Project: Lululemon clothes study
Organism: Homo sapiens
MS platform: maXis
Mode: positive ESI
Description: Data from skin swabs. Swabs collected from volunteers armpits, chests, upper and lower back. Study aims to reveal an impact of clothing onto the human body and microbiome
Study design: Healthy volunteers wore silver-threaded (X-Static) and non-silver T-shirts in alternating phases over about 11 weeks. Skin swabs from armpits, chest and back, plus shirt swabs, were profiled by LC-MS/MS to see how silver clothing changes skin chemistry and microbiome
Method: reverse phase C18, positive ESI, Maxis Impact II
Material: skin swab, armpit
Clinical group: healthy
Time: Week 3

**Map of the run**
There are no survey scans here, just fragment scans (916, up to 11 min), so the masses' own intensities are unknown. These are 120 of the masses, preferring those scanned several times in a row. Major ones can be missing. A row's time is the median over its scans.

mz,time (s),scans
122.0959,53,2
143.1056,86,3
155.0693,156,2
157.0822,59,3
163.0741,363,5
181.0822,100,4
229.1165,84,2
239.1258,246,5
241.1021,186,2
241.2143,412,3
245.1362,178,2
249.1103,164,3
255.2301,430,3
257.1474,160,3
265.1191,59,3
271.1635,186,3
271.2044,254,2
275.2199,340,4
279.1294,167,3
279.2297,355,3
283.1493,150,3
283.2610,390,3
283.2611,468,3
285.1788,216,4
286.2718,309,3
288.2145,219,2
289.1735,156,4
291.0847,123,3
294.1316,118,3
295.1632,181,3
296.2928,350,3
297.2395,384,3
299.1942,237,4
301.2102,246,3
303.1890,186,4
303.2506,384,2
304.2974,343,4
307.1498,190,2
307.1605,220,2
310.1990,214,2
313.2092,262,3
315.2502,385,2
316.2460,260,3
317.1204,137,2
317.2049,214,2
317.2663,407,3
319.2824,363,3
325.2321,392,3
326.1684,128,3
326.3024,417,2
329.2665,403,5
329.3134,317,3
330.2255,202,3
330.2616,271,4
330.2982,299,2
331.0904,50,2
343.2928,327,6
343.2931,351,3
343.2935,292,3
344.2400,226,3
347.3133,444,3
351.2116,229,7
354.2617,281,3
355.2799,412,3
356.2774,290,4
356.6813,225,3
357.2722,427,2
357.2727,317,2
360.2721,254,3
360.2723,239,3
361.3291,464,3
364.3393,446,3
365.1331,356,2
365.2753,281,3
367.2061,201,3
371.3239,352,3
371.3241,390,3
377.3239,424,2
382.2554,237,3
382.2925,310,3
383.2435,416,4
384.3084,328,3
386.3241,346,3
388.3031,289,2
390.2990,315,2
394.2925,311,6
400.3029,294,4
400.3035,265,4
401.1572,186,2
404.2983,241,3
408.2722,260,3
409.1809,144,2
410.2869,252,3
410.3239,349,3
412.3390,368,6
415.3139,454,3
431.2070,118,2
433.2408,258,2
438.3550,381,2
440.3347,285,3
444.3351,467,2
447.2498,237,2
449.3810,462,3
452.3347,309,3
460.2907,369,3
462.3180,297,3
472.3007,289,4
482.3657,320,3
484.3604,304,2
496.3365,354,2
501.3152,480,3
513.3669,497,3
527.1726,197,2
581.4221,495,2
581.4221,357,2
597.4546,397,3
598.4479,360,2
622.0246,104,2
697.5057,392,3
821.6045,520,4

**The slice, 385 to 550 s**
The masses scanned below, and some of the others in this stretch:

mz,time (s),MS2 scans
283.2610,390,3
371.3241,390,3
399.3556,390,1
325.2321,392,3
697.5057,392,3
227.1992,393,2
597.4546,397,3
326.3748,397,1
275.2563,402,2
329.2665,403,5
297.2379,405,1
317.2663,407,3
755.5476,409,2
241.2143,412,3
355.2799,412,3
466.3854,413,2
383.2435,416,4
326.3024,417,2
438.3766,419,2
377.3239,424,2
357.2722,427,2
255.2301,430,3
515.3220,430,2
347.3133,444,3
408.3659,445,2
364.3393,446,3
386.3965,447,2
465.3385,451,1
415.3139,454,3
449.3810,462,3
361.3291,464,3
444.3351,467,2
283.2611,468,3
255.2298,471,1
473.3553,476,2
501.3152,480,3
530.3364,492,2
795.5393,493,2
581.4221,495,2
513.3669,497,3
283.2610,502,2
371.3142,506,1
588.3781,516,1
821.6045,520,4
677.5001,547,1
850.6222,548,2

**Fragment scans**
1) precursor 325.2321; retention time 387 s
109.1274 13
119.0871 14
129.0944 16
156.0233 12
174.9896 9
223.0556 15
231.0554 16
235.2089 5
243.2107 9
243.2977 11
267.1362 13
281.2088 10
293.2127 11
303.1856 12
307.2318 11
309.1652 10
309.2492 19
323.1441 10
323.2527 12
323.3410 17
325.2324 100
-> Ion formula C17H34NaO4+; adduct and structure open. This ion alone may not settle the call.

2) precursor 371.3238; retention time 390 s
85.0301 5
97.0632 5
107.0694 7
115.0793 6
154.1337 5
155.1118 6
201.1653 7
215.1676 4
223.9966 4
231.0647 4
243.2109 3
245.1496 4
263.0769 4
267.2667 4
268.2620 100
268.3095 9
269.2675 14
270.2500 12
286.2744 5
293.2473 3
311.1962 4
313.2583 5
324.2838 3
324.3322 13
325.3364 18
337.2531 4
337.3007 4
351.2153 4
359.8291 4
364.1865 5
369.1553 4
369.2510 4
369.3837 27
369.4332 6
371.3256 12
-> Low-mass fragments fit 107.0694 C4H11O3+, 85.0301 C4H5O2+. Tentative formulas, best first: C21H43N2O3+, score 0.14. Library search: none.

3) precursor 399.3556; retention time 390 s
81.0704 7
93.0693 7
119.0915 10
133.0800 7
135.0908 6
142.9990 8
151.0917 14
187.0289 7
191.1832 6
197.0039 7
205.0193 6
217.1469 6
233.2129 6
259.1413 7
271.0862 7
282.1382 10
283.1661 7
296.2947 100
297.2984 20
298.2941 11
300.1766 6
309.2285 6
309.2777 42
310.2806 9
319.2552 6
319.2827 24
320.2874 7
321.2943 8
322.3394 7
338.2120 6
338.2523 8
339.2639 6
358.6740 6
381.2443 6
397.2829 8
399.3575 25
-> Ion formula probably C23H47N2O3+.
Candidates for C23H46N2O3 [M+H]+, with the chance of each:
pendecamaine, CCCCCCCCCCCCCCCC(=O)NCCC[N+](C)(C)CC(=O)[O-] (47%)
other (53%)
Peak assignments:
81.0704 C6H9+
93.0693 C7H9+
135.0908 C8H11N2+
233.2129 C13H29O3+
296.2947 C19H38NO+
309.2777 C20H37O2+ loss of C3H10N2O
399.3575 precursor

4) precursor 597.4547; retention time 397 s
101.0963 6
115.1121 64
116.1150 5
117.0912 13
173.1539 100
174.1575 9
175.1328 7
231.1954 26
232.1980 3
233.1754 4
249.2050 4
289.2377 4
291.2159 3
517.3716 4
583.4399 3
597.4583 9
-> C31H65O10+; most likely C31H64O10 as [M+H]+. No structure assigned.
Candidates for C31H64O10 [M+H]+, with the chance of each:
CCCCOC(C)COC(C)COC(C)COC(C)COC(C)COC(C)COC(C)COC(C)COC(C)CO (16%)
CCCCOCC(C)OCC(C)OCC(C)OCC(C)OCC(C)OCC(C)OCC(C)OCC(C)OCC(C)O (15%)
other (69%)
Peak assignments:
101.0963 C6H13O+
115.1121 C7H15O+
117.0912 C6H13O2+
173.1539 C10H21O2+
175.1328 C9H19O3+
231.1954 C13H27O3+
289.2377 C16H33O4+
597.4583 precursor

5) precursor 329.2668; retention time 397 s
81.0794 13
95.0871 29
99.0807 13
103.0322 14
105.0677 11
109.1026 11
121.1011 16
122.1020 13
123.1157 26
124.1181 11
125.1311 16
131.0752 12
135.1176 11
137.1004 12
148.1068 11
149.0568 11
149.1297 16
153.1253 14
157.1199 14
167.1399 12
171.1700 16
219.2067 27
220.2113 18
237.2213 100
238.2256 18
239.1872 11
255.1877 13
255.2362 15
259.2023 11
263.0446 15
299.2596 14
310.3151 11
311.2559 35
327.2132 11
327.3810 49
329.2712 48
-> Ion formula probably C19H37O4+. Much of the strong signal is not assigned to this ion.

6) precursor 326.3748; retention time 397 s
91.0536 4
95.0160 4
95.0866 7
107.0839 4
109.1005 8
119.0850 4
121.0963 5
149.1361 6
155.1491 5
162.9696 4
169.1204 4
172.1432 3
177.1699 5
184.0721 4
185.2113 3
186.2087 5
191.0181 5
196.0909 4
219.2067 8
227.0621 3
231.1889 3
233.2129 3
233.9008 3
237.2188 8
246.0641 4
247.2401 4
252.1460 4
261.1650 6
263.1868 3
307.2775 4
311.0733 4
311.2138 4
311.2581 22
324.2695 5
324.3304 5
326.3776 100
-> Ion formula probably C22H48N+. A better scan would help confirm this.

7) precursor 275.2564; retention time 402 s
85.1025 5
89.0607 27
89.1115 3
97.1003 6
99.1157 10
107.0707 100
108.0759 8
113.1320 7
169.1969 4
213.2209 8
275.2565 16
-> [M+H]+ of C16H34O3; probably 2-(2-dodecoxyethoxy)ethanol, CCCCCCCCCCCCOCCOCCO or a near isomer. Likely class: Organooxygen compounds.
Peak assignments:
85.1025 C6H13+
97.1003 C7H13+
99.1157 C7H15+
107.0707 C4H11O3+
113.1320 C8H17+
213.2209 C14H29O+ loss of C2H6O2
275.2565 precursor

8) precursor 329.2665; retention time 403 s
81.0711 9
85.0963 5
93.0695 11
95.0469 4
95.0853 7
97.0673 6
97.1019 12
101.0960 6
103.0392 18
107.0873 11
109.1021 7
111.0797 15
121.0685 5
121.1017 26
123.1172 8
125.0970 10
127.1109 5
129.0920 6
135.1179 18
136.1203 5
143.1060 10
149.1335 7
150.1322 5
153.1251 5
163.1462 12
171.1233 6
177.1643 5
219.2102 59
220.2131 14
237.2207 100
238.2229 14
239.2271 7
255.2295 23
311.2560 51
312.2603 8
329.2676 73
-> Likely the lipid MG 16:1 (C19H36O4, [M+H]+).
Peak assignments:
81.0711 C6H9+
93.0695 C7H9+
95.0853 C7H11+
97.1019 C7H13+
101.0960 C6H13O+
103.0392 C4H7O3+
107.0873 C8H11+
109.1021 C8H13+
111.0797 C7H11O+
121.1017 C9H13+
123.1172 C9H15+
125.0970 C8H13O+
127.1109 C8H15O+
129.0920 C7H13O2+
135.1179 C10H15+
143.1060 C8H15O2+
149.1335 C11H17+
177.1643 C13H21+
219.2102 C16H27+
237.2207 C16H29O+ loss of C3H8O3
255.2295 C16H31O2+ loss of C3H6O2
311.2560 C19H35O3+ loss of H2O
329.2676 precursor

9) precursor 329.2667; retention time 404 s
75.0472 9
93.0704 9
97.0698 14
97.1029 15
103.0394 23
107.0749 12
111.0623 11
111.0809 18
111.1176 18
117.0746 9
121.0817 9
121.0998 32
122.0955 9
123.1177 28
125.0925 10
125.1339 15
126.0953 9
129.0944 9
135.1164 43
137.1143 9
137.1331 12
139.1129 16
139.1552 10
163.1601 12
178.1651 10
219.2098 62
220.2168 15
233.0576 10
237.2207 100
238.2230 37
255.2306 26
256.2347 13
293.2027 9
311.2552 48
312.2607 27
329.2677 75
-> Likely the lipid MG 16:1 (C19H36O4, [M+H]+).
Peak assignments:
93.0704 C7H9+
97.1029 C7H13+
103.0394 C4H7O3+
111.0809 C7H11O+
111.1176 C8H15+
121.0998 C9H13+
123.1177 C9H15+
125.1339 C9H17+
135.1164 C10H15+
137.1331 C10H17+
139.1129 C9H15O+
219.2098 C16H27+
237.2207 C16H29O+ loss of C3H8O3
255.2306 C16H31O2+ loss of C3H6O2
311.2552 C19H35O3+ loss of H2O
329.2677 precursor

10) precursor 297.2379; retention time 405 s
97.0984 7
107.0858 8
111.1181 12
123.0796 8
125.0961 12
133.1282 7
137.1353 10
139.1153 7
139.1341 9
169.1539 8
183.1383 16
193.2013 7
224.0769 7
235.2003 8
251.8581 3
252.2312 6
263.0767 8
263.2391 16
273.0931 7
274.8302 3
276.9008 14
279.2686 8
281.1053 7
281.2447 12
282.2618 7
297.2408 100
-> Elutes with scan 7, and together they fit one molecule, C16H34O3, as [M+H]+ there and [M+Na]+ here. So this ion is probably C16H34NaO3+.

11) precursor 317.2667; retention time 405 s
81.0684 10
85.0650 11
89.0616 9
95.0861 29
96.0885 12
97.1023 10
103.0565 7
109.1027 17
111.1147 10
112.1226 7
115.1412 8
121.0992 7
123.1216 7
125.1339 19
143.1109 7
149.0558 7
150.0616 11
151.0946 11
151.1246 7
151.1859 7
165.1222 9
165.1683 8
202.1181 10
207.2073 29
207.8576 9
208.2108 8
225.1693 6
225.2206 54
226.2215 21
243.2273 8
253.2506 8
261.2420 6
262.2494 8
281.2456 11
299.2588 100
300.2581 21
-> C18H37O4+; most likely C18H36O4 as [M+H]+. No structure assigned.
Peak assignments:
81.0684 C6H9+
85.0650 C5H9O+
95.0861 C7H11+
97.1023 C7H13+
109.1027 C8H13+
125.1339 C9H17+
225.2206 C15H29O+ loss of C3H8O3
253.2506 C17H33O+ loss of CH2O2 + H2O
261.2420 C15H33O3+ loss of C3H4O
281.2456 C18H33O2+ loss of 2 H2O
299.2588 C18H35O3+ loss of H2O

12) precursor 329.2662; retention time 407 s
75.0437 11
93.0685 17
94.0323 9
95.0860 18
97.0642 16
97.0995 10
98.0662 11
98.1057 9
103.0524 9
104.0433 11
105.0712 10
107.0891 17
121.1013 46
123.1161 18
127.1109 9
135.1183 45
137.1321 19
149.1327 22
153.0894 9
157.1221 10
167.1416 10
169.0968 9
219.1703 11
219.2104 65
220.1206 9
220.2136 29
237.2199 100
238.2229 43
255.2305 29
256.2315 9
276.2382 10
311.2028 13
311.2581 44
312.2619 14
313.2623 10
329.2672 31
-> C19H37O4+; most likely C19H36O4 as [M+H]+. No structure assigned.
Peak assignments:
75.0437 C3H7O2+
93.0685 C7H9+
95.0860 C7H11+
97.0642 C6H9O+
97.0995 C7H13+
105.0712 C8H9+
121.1013 C9H13+
123.1161 C9H15+
127.1109 C8H15O+
135.1183 C10H15+
137.1321 C10H17+
149.1327 C11H17+
153.0894 C9H13O2+
157.1221 C9H17O2+
167.1416 C11H19O+
219.2104 C16H27+
237.2199 C16H29O+ loss of C3H8O3
255.2305 C16H31O2+ loss of C3H6O2
311.2581 C19H35O3+ loss of H2O
329.2672 precursor

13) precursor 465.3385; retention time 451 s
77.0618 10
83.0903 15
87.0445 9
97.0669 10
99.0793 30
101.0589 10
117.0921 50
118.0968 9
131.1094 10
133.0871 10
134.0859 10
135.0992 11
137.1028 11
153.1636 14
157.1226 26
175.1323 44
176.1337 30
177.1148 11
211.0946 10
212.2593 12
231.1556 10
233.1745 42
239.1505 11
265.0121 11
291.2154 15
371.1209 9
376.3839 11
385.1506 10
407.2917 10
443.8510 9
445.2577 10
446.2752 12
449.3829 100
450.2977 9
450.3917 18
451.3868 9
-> Ion formula probably C24H49O8+. A better scan would help confirm this. Much of the strong signal is not assigned to this ion.

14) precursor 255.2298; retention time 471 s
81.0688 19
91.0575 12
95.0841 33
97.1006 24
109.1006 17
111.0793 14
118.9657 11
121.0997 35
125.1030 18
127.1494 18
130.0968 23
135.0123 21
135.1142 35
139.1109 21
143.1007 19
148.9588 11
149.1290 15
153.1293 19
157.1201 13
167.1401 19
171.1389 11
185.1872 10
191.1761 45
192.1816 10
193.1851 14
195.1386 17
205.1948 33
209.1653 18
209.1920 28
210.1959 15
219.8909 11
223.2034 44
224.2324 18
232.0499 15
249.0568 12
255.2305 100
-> Precursor loses CH4O to 223.2034. Low-mass fragments fit 97.1006 C7H13+. Formula: undetermined. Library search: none.

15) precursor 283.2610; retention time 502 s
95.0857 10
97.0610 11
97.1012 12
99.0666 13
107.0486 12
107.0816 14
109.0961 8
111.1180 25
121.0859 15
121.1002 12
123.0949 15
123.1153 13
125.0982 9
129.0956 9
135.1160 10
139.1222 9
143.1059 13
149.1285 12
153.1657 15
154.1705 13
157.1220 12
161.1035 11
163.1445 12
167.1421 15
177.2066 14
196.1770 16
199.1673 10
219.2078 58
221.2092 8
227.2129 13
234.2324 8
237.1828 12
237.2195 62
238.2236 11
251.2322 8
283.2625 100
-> Likely the lipid FA 16:1 ethyl ester (C18H34O2, [M+H]+).

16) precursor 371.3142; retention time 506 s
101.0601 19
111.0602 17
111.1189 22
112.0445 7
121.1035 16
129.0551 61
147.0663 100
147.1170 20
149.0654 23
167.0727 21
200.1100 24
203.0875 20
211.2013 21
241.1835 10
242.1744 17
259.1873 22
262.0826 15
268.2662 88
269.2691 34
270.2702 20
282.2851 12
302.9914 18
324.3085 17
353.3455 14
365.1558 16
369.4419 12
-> Ion formula probably C22H43O4+. Much of the strong signal is not assigned to this ion.

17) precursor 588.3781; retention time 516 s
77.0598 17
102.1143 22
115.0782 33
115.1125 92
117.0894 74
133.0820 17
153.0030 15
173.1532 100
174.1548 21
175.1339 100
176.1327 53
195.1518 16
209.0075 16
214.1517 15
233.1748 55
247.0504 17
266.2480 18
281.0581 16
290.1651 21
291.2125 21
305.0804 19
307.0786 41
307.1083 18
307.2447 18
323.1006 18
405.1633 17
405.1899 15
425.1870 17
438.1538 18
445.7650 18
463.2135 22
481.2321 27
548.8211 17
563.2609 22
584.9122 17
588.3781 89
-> Low-mass fragments fit 77.0598 C3H9O2+. Formula: undetermined. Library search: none.

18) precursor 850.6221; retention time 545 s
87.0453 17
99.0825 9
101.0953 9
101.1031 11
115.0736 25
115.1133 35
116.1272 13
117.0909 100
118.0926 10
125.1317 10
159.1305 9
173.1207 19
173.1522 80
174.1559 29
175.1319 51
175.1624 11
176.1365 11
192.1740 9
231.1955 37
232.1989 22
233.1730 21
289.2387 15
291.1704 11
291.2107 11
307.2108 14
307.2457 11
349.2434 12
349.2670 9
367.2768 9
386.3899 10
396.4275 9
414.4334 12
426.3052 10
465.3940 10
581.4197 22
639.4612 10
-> Low-mass fragments fit 125.1317 C9H17+, 87.0453 C4H7O2+. Formula: undetermined. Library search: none.

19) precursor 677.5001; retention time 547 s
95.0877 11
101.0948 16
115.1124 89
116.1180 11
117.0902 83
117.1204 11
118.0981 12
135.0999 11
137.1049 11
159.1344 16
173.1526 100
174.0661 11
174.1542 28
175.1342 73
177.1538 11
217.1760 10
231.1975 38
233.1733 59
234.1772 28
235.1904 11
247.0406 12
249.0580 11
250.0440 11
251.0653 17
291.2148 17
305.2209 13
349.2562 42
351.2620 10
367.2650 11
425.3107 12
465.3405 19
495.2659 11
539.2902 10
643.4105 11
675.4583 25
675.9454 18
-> Low-mass fragments fit 135.0999 C6H15O3+, 118.0981 C4H12N3O+. Formula: undetermined. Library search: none.

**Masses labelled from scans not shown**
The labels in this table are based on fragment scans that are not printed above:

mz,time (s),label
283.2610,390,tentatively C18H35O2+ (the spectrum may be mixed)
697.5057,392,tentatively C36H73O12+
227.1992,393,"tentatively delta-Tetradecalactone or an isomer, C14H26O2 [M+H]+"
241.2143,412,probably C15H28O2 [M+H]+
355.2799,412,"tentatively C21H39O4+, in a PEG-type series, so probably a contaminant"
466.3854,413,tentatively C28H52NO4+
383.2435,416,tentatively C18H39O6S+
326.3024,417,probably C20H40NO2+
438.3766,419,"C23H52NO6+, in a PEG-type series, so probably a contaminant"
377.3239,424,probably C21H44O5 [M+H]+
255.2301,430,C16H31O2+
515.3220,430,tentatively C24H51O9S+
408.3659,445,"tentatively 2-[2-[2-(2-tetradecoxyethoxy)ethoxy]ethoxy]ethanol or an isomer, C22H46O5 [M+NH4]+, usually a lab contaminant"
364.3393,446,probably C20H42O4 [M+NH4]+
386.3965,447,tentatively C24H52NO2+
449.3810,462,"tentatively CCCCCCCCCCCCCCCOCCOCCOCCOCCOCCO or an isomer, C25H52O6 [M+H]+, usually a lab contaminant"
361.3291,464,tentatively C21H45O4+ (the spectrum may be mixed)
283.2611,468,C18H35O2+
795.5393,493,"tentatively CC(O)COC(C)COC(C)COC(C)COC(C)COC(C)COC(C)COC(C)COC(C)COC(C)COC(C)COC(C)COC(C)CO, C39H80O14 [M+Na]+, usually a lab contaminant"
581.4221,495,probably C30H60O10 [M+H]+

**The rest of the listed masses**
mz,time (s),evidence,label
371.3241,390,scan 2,unlabelled
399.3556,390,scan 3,tentatively C23H47N2O3+
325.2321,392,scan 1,probably C17H34NaO4+
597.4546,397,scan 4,probably C31H64O10 [M+H]+
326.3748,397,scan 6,tentatively C22H48N+
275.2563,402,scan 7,"likely 2-(2-dodecoxyethoxy)ethanol or an isomer, C16H34O3 [M+H]+, usually a lab contaminant"
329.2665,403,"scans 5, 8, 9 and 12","likely MG 16:1, C19H36O4 [M+H]+"
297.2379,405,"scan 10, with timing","probably [M+Na]+ of the molecule that gives 275.2563 (likely 2-(2-dodecoxyethoxy)ethanol or an isomer), usually a lab contaminant"
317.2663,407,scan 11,probably C18H36O4 [M+H]+
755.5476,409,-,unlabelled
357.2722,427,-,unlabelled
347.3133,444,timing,probably [M+H]+ of the molecule that gives 364.3393 (C20H42O4)
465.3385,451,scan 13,tentatively C24H49O8+ (the spectrum may be mixed)
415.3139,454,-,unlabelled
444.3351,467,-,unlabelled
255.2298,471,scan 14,unlabelled
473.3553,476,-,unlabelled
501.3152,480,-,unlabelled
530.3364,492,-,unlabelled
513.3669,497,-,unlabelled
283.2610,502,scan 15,"likely FA 16:1 ethyl ester, C18H34O2 [M+H]+"
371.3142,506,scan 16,tentatively C22H43O4+ (the spectrum may be mixed)
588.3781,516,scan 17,unlabelled
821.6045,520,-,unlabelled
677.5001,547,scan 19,unlabelled
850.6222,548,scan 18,unlabelled

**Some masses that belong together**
- At 402 s, 2 masses probably come from one molecule, likely 2-(2-dodecoxyethoxy)ethanol or an isomer (C16H34O3), usually a lab contaminant: 275.2563 [M+H]+ and 297.2379 [M+Na]+.
- At 446 s, 2 masses probably come from one molecule, C20H42O4: 364.3393 [M+NH4]+ and 347.3133 [M+H]+.